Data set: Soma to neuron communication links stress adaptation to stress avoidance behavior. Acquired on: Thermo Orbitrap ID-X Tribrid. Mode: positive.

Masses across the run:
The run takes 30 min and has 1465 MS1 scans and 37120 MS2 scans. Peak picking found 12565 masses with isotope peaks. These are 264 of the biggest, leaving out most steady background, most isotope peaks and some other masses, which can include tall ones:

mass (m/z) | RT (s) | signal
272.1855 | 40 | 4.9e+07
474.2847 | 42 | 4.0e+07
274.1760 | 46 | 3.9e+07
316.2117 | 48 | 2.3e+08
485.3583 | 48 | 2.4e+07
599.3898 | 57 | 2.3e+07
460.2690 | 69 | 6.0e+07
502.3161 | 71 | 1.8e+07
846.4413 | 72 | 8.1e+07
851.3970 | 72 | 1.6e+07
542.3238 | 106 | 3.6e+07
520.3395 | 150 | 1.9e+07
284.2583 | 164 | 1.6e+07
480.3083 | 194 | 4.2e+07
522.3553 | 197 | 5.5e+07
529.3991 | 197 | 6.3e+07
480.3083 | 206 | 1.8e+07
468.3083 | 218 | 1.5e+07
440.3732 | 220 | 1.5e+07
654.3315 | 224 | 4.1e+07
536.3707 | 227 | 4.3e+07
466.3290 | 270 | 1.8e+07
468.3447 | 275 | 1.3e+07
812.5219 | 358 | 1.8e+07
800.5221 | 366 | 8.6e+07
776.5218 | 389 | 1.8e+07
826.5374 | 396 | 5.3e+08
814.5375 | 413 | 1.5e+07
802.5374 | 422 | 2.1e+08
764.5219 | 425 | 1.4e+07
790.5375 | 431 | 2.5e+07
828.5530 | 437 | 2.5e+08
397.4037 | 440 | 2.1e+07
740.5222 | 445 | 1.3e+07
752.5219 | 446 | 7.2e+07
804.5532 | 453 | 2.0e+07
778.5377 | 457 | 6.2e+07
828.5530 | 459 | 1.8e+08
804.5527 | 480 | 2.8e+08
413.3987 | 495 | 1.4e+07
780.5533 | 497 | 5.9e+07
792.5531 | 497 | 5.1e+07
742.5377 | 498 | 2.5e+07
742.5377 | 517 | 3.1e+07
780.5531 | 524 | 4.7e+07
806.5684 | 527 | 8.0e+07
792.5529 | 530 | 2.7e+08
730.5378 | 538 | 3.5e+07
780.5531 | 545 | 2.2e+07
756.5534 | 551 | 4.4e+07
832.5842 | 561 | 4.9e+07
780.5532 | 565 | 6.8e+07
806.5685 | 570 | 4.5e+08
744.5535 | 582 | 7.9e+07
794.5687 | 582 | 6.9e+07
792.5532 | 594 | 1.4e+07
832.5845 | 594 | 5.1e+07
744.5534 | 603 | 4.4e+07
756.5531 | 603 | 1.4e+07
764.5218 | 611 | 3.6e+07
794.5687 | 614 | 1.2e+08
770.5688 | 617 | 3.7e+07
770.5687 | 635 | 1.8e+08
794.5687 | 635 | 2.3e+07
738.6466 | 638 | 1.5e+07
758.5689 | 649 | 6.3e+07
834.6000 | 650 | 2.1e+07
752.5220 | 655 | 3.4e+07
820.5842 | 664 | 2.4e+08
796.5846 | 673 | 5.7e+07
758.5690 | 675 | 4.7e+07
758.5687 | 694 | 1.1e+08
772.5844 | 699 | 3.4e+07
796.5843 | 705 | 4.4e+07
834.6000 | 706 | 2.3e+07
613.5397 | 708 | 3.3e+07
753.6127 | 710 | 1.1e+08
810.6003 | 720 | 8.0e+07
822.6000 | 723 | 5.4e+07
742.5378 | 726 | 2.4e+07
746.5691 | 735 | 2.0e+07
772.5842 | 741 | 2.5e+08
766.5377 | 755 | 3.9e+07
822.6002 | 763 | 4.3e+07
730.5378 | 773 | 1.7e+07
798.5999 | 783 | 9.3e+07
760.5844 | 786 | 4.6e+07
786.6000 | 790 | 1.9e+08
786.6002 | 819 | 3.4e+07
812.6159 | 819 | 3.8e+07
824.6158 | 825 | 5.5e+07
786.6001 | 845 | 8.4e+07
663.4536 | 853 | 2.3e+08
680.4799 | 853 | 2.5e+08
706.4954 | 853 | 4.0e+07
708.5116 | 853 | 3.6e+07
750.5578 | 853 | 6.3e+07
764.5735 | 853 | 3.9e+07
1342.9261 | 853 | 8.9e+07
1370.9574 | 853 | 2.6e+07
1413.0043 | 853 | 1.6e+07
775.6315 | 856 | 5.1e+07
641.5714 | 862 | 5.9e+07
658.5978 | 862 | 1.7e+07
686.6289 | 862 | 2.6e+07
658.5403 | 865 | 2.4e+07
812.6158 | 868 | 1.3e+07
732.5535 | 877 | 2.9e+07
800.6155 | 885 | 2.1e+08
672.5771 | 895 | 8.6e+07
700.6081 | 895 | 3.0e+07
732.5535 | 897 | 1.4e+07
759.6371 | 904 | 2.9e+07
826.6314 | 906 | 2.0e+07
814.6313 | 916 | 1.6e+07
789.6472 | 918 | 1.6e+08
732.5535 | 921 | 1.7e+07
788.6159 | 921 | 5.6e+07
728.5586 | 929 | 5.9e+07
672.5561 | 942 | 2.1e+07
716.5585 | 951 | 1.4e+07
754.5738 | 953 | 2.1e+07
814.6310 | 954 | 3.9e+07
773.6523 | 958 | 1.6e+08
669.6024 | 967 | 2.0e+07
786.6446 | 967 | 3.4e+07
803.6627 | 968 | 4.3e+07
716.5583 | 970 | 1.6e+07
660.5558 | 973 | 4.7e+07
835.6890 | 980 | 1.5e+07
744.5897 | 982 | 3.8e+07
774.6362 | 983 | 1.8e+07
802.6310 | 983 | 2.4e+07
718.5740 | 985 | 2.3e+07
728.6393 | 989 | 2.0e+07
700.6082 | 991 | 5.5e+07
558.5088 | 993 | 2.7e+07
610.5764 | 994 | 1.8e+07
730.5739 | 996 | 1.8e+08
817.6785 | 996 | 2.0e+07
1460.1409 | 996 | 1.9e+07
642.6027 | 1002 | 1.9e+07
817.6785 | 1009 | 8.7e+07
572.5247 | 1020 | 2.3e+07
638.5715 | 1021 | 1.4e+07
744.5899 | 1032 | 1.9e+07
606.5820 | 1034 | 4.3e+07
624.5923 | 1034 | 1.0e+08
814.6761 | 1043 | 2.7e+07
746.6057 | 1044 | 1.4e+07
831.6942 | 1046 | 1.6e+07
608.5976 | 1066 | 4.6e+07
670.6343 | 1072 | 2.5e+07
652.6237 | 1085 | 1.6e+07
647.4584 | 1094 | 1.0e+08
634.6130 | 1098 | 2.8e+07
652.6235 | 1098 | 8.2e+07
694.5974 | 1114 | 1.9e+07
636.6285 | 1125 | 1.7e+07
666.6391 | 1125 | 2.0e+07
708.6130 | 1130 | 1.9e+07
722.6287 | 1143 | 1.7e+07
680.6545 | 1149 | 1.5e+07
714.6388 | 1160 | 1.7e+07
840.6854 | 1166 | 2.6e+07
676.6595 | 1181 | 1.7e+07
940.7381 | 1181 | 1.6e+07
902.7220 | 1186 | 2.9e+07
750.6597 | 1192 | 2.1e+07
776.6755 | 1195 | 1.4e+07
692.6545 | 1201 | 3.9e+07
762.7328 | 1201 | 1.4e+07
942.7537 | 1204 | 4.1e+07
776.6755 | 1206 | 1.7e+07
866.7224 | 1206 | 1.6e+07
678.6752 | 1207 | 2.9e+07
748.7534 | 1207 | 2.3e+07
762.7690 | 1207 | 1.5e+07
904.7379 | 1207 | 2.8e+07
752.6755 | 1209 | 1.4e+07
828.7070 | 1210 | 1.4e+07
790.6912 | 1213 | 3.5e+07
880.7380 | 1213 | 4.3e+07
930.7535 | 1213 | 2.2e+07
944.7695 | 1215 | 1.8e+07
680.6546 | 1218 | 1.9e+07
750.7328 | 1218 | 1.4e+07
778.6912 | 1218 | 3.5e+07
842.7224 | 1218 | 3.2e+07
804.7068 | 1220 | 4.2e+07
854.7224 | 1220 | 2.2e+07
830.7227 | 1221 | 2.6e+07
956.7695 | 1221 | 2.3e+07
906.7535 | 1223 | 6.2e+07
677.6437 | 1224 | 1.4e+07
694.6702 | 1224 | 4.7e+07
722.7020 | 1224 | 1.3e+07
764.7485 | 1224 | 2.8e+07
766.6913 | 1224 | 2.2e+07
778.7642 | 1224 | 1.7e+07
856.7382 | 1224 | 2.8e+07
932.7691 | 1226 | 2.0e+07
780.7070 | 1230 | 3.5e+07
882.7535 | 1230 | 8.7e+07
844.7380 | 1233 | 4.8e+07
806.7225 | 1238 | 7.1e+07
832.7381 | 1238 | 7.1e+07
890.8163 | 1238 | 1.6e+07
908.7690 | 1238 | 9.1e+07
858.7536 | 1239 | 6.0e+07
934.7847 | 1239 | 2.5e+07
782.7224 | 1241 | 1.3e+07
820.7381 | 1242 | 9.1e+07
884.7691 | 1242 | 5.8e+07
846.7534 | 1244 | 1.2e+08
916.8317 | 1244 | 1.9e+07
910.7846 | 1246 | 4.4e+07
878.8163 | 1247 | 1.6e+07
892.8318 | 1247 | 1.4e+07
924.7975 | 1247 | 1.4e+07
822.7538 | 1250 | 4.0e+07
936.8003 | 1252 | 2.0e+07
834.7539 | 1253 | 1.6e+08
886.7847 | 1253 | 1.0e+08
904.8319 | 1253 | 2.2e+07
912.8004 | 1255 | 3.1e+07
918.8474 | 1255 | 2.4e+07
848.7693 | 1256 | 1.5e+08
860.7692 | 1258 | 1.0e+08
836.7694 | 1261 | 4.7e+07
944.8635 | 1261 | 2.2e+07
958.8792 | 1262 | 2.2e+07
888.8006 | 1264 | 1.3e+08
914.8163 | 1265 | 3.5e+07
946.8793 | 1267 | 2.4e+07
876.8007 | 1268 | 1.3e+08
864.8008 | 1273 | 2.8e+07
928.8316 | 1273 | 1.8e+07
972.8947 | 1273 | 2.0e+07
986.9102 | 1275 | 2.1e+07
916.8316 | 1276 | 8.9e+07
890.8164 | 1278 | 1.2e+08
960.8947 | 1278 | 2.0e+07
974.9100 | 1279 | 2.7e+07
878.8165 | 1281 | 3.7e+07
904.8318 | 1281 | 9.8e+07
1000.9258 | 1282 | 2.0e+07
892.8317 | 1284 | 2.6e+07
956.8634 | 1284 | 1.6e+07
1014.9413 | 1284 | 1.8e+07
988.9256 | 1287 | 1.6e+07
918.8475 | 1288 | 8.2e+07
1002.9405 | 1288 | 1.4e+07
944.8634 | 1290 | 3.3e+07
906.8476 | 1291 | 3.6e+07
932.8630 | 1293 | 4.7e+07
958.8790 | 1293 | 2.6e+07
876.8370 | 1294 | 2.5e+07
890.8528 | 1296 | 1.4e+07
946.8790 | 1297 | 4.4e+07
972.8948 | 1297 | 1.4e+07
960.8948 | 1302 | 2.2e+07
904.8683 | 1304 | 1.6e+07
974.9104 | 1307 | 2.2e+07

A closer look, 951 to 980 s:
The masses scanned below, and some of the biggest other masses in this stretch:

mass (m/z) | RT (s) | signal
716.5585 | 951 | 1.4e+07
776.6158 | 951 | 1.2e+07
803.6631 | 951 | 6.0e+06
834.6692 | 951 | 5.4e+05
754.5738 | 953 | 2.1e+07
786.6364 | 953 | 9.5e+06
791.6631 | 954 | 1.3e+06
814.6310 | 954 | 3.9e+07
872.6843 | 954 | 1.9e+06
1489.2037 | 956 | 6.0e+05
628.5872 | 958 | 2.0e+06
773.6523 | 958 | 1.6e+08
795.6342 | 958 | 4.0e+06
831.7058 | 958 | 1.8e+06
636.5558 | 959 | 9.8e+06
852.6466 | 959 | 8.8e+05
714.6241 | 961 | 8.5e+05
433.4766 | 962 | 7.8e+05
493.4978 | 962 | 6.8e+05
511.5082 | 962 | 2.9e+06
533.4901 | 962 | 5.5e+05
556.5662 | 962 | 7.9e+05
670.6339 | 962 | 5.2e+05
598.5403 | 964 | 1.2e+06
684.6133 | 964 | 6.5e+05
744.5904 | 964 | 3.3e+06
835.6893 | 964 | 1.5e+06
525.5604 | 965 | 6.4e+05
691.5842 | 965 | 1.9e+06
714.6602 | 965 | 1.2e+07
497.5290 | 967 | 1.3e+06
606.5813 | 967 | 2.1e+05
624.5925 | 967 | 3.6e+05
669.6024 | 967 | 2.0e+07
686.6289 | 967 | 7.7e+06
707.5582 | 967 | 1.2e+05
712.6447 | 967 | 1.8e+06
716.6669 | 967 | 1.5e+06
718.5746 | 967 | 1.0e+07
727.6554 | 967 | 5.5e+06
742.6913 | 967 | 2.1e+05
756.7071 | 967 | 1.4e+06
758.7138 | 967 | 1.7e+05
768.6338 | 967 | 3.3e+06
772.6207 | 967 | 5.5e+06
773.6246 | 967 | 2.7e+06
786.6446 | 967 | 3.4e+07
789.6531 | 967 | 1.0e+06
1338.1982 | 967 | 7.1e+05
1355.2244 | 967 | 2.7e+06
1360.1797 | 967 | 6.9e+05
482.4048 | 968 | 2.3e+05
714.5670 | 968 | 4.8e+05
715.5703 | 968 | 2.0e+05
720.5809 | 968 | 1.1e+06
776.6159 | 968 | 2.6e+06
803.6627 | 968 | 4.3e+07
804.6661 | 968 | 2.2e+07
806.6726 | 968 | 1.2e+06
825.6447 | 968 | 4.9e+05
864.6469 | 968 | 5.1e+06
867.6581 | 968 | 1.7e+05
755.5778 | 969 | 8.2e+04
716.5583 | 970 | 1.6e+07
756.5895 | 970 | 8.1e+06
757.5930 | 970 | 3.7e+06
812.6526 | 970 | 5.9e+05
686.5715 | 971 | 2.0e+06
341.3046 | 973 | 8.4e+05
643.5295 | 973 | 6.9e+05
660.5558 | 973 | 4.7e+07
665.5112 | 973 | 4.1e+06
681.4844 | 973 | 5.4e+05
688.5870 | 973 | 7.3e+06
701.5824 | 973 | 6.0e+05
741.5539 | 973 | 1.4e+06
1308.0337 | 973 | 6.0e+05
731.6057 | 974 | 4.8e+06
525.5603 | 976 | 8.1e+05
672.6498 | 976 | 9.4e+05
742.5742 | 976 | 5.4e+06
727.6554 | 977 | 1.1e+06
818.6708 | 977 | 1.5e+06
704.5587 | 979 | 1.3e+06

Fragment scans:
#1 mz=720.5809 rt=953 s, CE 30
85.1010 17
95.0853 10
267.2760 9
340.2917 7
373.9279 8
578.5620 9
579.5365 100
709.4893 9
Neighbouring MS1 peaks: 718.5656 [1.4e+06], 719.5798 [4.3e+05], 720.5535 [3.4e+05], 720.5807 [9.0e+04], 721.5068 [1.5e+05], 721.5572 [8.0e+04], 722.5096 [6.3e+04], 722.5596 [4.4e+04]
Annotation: Low-mass fragments fit 95.0853 C7H11+, 85.1010 C6H13+. Formula: undetermined. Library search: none. The spectrum may be mixed.

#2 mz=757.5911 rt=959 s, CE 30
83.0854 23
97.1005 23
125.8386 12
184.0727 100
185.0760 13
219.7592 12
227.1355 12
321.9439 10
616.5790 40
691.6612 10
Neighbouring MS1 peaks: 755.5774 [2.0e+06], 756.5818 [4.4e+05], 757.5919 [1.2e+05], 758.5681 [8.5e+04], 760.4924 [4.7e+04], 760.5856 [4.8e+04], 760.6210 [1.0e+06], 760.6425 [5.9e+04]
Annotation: Tentative composition C43H83NO7P+. What was isolated is the M+1 isotope of that ion. (p = 0.75)

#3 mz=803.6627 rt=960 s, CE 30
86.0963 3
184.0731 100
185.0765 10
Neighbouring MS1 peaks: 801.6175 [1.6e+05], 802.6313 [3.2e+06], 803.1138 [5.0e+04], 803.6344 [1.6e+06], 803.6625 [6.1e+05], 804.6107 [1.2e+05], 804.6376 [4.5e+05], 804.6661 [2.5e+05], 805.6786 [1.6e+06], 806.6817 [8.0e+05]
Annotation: Tentative composition C45H92N2O7P+. (p = 0.72) The spectrum may be mixed.
Fragment ions: 184.0731 C5H15NO4P+

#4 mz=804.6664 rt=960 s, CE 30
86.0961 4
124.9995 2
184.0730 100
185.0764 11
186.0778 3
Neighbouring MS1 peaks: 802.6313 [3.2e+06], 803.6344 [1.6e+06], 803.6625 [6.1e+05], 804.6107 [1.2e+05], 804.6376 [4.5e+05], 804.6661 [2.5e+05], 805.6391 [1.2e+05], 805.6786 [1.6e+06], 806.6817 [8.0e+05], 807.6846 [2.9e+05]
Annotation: Tentative composition C45H92N2O7P+. What was isolated is the M+1 isotope of that ion. (p = 0.70) The spectrum may be mixed.

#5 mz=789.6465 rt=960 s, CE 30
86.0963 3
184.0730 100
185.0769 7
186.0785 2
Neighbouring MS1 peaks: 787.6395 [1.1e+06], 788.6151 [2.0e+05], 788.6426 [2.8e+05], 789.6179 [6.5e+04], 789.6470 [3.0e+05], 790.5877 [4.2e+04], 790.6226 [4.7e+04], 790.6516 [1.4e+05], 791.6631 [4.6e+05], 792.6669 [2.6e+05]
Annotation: Tentative composition C44H90N2O7P+. (p = 0.78).
Fragment ions: 184.0730 C5H15NO4P+

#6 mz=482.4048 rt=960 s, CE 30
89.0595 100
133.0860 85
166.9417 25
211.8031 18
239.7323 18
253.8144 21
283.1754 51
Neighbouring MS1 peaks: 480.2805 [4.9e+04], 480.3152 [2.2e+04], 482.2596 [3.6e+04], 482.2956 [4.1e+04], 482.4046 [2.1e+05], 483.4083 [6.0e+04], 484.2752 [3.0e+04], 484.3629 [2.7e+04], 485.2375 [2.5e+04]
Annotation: C25H56NO7+; most likely C25H52O7 as [M+NH4]+. No structure assigned. (p = 0.96).
Fragment ions: 283.1754 C12H27O7+

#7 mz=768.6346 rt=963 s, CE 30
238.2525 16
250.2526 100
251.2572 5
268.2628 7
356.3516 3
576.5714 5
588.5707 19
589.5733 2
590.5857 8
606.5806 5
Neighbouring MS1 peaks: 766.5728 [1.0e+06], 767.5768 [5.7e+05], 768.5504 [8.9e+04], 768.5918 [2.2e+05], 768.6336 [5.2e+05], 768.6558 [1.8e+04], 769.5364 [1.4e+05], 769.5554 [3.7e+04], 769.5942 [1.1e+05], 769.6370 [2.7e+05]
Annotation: C45H86NO8+; most likely C45H85NO8 as [M+H]+. No structure assigned. (p = 0.99).
Fragment ions: 238.2525 C16H32N+ | 250.2526 C17H32N+ | 268.2628 C17H34NO+ | 576.5714 C38H74NO2+ | 588.5707 C39H74NO2+ | 590.5857 C39H76NO2+ | 606.5806 C39H76NO3+

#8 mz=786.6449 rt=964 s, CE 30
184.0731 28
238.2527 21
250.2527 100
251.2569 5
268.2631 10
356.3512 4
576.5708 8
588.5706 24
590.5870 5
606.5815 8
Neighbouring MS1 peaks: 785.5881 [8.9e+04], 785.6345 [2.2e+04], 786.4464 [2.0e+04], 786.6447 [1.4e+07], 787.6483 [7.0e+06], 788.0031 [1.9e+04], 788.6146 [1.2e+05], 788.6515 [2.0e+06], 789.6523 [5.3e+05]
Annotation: Lipid HexCer 39:1;O3 (C45H87NO9, [M+H]+); chains and positions are not fixed. (p = 0.96).
Fragment ions: 238.2527 C16H32N+ | 250.2527 C17H32N+ | 268.2631 C17H34NO+ | 576.5708 C38H74NO2+ | 588.5706 C39H74NO2+ | 590.5870 C39H76NO2+ | 606.5815 C39H76NO3+

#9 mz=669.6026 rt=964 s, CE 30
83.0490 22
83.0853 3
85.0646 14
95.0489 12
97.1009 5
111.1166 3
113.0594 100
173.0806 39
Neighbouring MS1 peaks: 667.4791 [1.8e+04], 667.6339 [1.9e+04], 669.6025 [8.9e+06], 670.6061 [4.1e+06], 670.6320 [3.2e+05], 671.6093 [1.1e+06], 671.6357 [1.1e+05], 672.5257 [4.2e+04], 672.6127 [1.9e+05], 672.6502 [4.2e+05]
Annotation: C41H81O6+; most likely C41H80O6 as [M+H]+. No structure assigned. (p = 0.78).
Fragment ions: 83.0490 C5H7O+ | 85.0646 C5H9O+ | 95.0489 C6H7O+ | 97.1009 C7H13+ | 113.0594 C6H9O2+ | 173.0806 C8H13O4+

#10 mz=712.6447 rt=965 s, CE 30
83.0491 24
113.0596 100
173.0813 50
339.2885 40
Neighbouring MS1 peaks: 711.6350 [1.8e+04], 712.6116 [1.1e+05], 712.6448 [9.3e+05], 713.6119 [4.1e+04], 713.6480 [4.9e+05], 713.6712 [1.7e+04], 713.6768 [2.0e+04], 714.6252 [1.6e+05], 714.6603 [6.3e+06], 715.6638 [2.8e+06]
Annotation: Tentative composition C43H86NO6+.
Fragment ions: 83.0491 C5H7O+ | 113.0596 C6H9O2+ | 173.0813 C8H13O4+ | 339.2885 C21H39O3+

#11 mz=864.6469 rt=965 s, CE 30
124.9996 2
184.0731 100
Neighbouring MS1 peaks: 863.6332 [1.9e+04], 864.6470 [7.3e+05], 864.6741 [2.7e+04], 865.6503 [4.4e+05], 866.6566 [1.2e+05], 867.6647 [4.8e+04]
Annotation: C50H91NO8P+; most likely C50H90NO8P as [M+H]+. No structure assigned. (p = 0.93). Likely class: Glycerophospholipids.
Fragment ions: 184.0731 C5H15NO4P+

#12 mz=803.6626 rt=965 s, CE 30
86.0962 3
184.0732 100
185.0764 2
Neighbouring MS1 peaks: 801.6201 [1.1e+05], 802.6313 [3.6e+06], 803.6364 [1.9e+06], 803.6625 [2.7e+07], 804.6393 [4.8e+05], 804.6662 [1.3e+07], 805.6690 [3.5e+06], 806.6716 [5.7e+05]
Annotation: Tentative composition C45H92N2O7P+. (p = 0.72).
Fragment ions: 184.0732 C5H15NO4P+

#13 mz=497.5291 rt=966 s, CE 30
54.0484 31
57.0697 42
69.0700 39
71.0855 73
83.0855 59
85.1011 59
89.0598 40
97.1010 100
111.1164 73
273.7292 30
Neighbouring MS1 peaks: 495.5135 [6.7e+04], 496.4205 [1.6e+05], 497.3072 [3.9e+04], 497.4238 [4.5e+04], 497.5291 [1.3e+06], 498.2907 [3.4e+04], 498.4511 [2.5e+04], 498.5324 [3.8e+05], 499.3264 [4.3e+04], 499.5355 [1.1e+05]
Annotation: Tentative composition C33H69O2+. (p = 0.64).
Fragment ions: 57.0697 C4H9+ | 69.0700 C5H9+ | 71.0855 C5H11+ | 83.0855 C6H11+ | 85.1011 C6H13+ | 97.1010 C7H13+ | 111.1164 C8H15+
Ranked candidates for C33H68O2 [M+H]+: tritriacontane-1,33-diol, OCCCCCCCCCCCCCCCCCCCCCCCCCCCCCCCCCO 9% | CCCCCCCCCCCCCCCC(O)CCCCCCCCCCCCCCCCCO (in silico) 5% | not listed 86%

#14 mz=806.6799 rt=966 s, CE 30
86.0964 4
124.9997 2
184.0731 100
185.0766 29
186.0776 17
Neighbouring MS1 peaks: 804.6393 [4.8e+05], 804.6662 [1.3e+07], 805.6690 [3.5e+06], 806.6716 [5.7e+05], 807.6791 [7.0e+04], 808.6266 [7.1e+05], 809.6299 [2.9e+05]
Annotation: Tentatively the lipid SM 40:0;O3 (C45H93N2O7P, [M+H]+). What was isolated is the M+1 isotope of that ion. (p = 0.60)

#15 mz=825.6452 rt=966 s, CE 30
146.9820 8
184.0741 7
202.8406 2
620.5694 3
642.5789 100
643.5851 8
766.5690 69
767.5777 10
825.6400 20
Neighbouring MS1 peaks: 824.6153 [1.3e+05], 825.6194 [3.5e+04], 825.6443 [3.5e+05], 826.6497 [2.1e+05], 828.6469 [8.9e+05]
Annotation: Lipid SM 40:1;O3 (C45H91N2O7P, [M+Na]+); chains and positions are not fixed. (p = 0.97).
Fragment ions: 146.9820 C2H5NaO4P+ | 766.5690 C42H82NNaO7P+ | 825.6400 precursor

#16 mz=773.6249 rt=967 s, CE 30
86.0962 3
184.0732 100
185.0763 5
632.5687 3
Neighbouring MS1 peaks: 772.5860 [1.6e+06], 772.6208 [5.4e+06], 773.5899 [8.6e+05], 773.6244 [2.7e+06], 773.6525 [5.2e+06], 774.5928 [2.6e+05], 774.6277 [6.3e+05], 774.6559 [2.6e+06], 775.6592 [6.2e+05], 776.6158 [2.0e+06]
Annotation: Lipid PC O-36:2 (C44H86NO7P, [M+H]+); chains and positions are not fixed. What was isolated is the M+1 isotope of that ion. (p = 0.92) The spectrum may be mixed.

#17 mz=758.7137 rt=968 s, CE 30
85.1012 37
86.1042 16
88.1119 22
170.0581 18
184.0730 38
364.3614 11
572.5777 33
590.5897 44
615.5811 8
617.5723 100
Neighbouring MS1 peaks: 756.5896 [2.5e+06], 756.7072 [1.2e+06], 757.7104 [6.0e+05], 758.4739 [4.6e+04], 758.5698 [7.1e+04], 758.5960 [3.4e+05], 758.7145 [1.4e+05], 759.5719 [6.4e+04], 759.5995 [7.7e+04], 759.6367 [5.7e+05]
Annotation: Low-mass fragments fit 88.1119 C5H14N+, 85.1012 C6H13+. Formula: undetermined. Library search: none. The spectrum may be mixed.

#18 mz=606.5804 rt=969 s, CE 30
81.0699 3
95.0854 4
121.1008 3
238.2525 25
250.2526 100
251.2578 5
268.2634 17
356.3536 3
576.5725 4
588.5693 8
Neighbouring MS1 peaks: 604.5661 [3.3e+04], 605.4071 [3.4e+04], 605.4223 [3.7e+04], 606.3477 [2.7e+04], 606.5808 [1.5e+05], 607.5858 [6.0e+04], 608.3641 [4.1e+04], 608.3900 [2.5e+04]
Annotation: Ion formula C39H76NO3+; adduct and structure open. (p = 1.00).
Fragment ions: 95.0854 C7H11+ | 238.2525 C16H32N+ | 250.2526 C17H32N+ | 268.2634 C17H34NO+ | 588.5693 C39H74NO2+

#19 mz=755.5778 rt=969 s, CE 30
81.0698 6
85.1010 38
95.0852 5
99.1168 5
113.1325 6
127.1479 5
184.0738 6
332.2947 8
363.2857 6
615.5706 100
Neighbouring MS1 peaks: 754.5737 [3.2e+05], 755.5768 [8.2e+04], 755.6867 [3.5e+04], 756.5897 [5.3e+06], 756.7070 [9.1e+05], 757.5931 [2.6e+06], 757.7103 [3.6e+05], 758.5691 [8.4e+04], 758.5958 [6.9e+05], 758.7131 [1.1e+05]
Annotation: Tentative composition C43H81NO7P+. What was isolated is the M+1 isotope of that ion. (p = 0.81)

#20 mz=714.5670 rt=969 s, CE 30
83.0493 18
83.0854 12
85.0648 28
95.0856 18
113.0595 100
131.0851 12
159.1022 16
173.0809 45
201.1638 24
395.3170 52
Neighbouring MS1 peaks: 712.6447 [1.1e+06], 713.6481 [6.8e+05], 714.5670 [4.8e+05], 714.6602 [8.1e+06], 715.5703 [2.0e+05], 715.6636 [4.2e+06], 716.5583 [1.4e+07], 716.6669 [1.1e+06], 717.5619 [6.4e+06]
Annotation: Low-mass fragments fit 173.0809 C8H13O4+, 131.0851 C10H11+, 113.0595 C6H9O2+, 95.0856 C7H11+, 85.0648 C5H9O+, 83.0854 C6H11+, 83.0493 C5H7O+. Formula: undetermined. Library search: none. The spectrum may be mixed.

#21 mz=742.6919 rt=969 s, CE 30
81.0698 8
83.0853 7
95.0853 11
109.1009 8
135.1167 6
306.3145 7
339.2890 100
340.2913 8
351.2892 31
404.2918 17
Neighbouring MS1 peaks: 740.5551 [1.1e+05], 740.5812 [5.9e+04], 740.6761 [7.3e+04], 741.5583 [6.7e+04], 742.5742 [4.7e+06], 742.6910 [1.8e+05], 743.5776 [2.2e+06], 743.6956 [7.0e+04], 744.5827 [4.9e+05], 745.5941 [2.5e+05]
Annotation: Tentative formulas, best first: C45H92NO6+, score 0.91. If right, neutral C45H88O6, [M+NH4]+. If C45H92NO6+: assigned ions: 351.2892 C22H39O3+, 339.2890 C21H39O3+, 306.3145 C21H40N+, 135.1167 C10H15+, 109.1009 C8H13+, 95.0853 C7H11+, 83.0853 C6H11+, 81.0698 C6H9+. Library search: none. The spectrum may be mixed.

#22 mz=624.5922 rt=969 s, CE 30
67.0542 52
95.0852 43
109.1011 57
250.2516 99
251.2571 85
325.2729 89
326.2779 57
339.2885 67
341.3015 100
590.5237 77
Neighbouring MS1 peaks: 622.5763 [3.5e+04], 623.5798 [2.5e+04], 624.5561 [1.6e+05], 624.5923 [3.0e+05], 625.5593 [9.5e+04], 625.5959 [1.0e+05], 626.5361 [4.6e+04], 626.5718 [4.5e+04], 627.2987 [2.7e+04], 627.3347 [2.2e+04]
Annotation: Tentative composition C39H78NO4+. (p = 0.85).
Fragment ions: 67.0542 C5H7+ | 95.0852 C7H11+ | 109.1011 C8H13+ | 250.2516 C17H32N+ | 325.2729 C20H37O3+ | 339.2885 C21H39O3+

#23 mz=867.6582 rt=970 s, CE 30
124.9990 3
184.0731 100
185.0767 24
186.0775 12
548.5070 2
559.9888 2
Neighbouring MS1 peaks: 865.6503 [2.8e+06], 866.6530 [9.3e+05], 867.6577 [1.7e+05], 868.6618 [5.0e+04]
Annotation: Tentative composition C49H92N2O8P+. (p = 0.54).
Fragment ions: 184.0731 C5H15NO4P+

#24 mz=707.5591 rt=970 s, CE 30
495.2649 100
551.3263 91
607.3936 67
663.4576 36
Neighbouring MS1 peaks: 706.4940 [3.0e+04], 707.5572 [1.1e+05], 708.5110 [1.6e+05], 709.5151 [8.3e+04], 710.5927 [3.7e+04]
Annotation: Elutes with scan 9, and together they fit one molecule, C41H80O6, as [M+H]+ there and [M+K]+ here. That would make the ion C41H80KO6+.

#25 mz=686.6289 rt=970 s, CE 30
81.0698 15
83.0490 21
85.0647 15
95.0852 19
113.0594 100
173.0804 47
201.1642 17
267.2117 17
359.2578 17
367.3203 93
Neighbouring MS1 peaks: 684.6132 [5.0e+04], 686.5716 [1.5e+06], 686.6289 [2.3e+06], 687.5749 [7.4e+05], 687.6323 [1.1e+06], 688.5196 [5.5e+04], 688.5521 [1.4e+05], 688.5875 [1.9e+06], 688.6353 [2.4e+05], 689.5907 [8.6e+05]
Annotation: Elutes with scan 9, and the two masses fit one molecule, C41H80O6, as [M+H]+ there and [M+NH4]+ here. That would make the ion C41H84NO6+.
Fragment ions: 81.0698 C6H9+ | 83.0490 C5H7O+ | 85.0647 C5H9O+ | 95.0852 C7H11+ | 113.0594 C6H9O2+ | 173.0804 C8H13O4+ | 201.1642 C15H21+ | 367.3203 C23H43O3+

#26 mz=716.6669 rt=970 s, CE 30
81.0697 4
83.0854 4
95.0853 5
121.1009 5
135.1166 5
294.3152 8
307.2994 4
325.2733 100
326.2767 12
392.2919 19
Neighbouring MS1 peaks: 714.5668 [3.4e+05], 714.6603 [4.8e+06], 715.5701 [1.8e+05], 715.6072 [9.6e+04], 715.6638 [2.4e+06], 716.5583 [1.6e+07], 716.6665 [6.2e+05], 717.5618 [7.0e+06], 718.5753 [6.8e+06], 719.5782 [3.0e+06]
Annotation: Low-mass fragments fit 95.0853 C7H11+. Tentative formulas, best first: C43H91NO4P+, score 0.11. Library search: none. The spectrum may be mixed.

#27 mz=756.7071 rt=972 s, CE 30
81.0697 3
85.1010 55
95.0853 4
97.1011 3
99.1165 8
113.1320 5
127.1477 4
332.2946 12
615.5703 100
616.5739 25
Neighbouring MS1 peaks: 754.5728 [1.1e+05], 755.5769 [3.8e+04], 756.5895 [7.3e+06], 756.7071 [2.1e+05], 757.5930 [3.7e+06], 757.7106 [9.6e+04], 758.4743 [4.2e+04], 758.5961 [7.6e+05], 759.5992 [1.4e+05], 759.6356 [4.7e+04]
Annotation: Low-mass fragments fit 99.1165 C7H15+, 85.1010 C6H13+. Tentative formulas, best first: C46H94NO6+, score 0.49. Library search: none. The spectrum may be mixed.

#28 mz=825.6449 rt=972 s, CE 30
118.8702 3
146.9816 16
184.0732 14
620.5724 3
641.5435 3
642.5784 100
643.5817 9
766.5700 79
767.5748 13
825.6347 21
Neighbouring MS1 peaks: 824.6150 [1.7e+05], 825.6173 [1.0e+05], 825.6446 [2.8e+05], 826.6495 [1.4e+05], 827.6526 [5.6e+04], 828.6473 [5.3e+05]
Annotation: Lipid SM 40:1;O3 (C45H91N2O7P, [M+Na]+); chains and positions are not fixed. (p = 0.97).
Fragment ions: 146.9816 C2H5NaO4P+ | 642.5784 C40H77NNaO3+ | 766.5700 C42H82NNaO7P+ | 825.6347 precursor

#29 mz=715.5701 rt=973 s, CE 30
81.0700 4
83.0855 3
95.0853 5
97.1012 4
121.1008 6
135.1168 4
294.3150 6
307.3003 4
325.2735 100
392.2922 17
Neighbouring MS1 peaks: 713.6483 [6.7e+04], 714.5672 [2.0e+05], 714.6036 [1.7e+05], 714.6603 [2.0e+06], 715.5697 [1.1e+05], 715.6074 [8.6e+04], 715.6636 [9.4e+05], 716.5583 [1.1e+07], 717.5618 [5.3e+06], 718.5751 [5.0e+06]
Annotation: Low-mass fragments fit 121.1008 C9H13+, 95.0853 C7H11+. Formula: undetermined. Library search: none. The spectrum may be mixed.

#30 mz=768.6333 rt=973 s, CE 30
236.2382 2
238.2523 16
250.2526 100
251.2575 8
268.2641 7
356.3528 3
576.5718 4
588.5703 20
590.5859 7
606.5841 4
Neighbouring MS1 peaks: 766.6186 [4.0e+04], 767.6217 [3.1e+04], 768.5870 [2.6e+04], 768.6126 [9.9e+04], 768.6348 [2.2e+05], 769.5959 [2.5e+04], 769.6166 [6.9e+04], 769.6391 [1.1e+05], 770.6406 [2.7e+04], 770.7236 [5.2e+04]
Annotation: Comes out with scan 8, and the two masses fit one molecule, C45H87NO9, as [M+H]+ there and [M+H-H2O]+ here. So this ion is probably C45H86NO8+.
Fragment ions: 238.2523 C16H32N+ | 250.2526 C17H32N+ | 588.5703 C39H74NO2+ | 590.5859 C39H76NO2+

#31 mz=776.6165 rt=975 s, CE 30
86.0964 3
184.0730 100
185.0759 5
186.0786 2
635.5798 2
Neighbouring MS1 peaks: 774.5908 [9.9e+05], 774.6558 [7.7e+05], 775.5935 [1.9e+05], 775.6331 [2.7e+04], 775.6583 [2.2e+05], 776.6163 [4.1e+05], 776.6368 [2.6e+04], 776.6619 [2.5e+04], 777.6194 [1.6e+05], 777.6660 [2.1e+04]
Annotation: phosphatidylcholine; PC 35:0; C43H86NO8P; [M+H]+. Sum composition; the individual chains are not resolved.
Fragment ions: 184.0730 C5H15NO4P+

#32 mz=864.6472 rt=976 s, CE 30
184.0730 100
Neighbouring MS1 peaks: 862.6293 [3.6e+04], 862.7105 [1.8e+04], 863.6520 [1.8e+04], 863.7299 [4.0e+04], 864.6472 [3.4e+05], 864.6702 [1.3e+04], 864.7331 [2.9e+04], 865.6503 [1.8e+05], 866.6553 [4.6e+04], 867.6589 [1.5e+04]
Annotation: C50H91NO8P+; most likely C50H90NO8P as [M+H]+. No structure assigned. (p = 0.98).
Fragment ions: 184.0730 C5H15NO4P+

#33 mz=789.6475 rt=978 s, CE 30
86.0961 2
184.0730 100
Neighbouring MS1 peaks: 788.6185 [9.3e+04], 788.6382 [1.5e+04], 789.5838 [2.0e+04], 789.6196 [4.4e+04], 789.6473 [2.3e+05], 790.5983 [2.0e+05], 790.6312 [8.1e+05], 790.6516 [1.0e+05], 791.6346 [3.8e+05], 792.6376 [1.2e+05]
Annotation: Tentative composition C44H90N2O7P+. (p = 0.78).
Fragment ions: 184.0730 C5H15NO4P+

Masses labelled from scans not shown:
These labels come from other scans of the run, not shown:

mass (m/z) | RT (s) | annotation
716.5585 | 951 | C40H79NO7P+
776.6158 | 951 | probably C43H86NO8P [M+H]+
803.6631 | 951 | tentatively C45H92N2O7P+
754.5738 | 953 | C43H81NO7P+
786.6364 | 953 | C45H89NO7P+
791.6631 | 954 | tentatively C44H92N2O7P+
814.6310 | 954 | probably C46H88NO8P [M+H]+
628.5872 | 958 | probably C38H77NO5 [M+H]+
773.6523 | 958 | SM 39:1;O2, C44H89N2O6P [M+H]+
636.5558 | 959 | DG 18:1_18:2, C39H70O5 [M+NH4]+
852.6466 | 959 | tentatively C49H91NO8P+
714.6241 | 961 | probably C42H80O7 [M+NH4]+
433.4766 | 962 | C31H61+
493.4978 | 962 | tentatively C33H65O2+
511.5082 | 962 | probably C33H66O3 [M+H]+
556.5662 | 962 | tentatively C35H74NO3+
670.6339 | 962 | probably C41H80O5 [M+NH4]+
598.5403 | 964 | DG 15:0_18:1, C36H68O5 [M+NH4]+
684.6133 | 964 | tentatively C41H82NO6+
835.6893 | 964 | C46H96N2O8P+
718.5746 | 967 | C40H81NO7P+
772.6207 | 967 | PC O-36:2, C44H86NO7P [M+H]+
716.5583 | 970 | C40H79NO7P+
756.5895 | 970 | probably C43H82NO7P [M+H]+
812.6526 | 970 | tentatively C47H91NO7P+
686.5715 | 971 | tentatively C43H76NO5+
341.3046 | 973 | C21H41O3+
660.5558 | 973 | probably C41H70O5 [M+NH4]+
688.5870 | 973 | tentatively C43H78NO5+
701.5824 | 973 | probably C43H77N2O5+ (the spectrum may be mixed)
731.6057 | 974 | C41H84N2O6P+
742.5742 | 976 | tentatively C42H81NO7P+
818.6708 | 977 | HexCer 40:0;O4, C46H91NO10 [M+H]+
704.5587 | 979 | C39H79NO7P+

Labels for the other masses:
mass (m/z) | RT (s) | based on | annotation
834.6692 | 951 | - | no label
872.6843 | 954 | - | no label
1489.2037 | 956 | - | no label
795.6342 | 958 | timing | probably [M+Na]+ of the molecule that gives 773.6523 (SM 39:1;O2)
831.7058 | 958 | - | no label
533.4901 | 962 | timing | probably [M+Na]+ of the molecule that gives 511.5082 (C33H66O3)
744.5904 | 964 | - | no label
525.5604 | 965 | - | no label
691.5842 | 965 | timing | probably [M+Na]+ of the molecule that gives 669.6024 (C41H80O6)
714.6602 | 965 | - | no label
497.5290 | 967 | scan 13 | tentatively C33H69O2+
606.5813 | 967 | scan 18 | C39H76NO3+
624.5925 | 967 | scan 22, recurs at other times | tentatively C39H78NO4+ (perhaps background, or a peak's tail)
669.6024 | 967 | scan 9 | probably C41H80O6 [M+H]+
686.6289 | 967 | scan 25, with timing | probably [M+NH4]+ of the molecule that gives 669.6024 (C41H80O6)
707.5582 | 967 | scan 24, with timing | probably [M+K]+ of the molecule that gives 669.6024 (C41H80O6)
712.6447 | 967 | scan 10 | tentatively C43H86NO6+
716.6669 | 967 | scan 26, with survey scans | probably an isotope peak of 714.6602
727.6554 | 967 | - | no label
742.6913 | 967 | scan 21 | no label
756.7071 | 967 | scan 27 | no label
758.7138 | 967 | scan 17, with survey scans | probably an isotope peak of 756.7071
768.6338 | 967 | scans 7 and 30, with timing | probably [M+H-H2O]+ of the molecule that gives 786.6446 (HexCer 39:1;O3)
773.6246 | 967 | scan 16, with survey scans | probably an isotope peak of 772.6207
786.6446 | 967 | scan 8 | HexCer 39:1;O3, C45H87NO9 [M+H]+
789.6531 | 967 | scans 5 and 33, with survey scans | probably an isotope peak of 786.6446, and not the ion that its scan alone suggests
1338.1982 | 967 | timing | probably [2M+H]+ of the molecule that gives 669.6024 (C41H80O6)
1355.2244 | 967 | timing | probably [2M+NH4]+ of the molecule that gives 669.6024 (C41H80O6)
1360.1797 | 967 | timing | probably [2M+Na]+ of the molecule that gives 669.6024 (C41H80O6)
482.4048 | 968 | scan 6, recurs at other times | probably C25H52O7 [M+NH4]+ (perhaps background, or a peak's tail)
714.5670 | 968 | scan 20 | no label
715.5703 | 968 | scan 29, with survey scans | probably an isotope peak of 714.5670
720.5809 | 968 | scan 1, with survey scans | probably an isotope peak of 718.5746
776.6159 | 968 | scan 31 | PC 35:0, C43H86NO8P [M+H]+
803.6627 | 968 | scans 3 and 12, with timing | probably [M+H]+ of the molecule that gives 825.6447 (SM 40:1;O3)
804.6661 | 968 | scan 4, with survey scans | probably an isotope peak of 803.6627
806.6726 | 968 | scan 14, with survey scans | probably an isotope peak of 803.6627
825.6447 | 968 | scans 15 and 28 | SM 40:1;O3, C45H91N2O7P [M+Na]+
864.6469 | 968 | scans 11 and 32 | probably C50H90NO8P [M+H]+
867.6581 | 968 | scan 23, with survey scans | probably an isotope peak of 864.6469, and not the ion that its scan alone suggests
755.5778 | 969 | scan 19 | perhaps an isotope peak of C43H81NO7P+
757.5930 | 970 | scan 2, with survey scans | probably an isotope peak of 756.5895
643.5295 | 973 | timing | probably [M+H]+ of the molecule that gives 660.5558 (C41H70O5)
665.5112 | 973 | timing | probably [M+Na]+ of the molecule that gives 660.5558 (C41H70O5)
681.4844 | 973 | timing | probably [M+K]+ of the molecule that gives 660.5558 (C41H70O5)
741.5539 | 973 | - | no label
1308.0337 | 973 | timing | probably [2M+Na]+ of the molecule that gives 660.5558 (C41H70O5)
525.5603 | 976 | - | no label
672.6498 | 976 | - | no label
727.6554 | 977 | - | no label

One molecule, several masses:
- At 958 s, 2 masses probably come from one molecule, SM 39:1;O2 (C44H89N2O6P): 773.6523 [M+H]+ and 795.6342 [M+Na]+.
- At 962 s, 2 masses probably come from one molecule, C33H66O3: 511.5082 [M+H]+ and 533.4901 [M+Na]+.
- At 967 s, 2 masses probably come from one molecule, HexCer 39:1;O3 (C45H87NO9): 786.6446 [M+H]+ and 768.6338 [M+H-H2O]+.
- At 967 s, 7 masses probably come from one molecule, C41H80O6: 669.6024 [M+H]+, 691.5842 [M+Na]+, 686.6289 [M+NH4]+, 707.5582 [M+K]+, 1338.1982 [2M+H]+, 1360.1797 [2M+Na]+ and 1355.2244 [2M+NH4]+.
- At 968 s, 2 masses probably come from one molecule, SM 40:1;O3 (C45H91N2O7P): 825.6447 [M+Na]+ and 803.6627 [M+H]+.
- At 973 s, 5 masses probably come from one molecule, C41H70O5: 660.5558 [M+NH4]+, 643.5295 [M+H]+, 665.5112 [M+Na]+, 681.4844 [M+K]+ and 1308.0337 [2M+Na]+.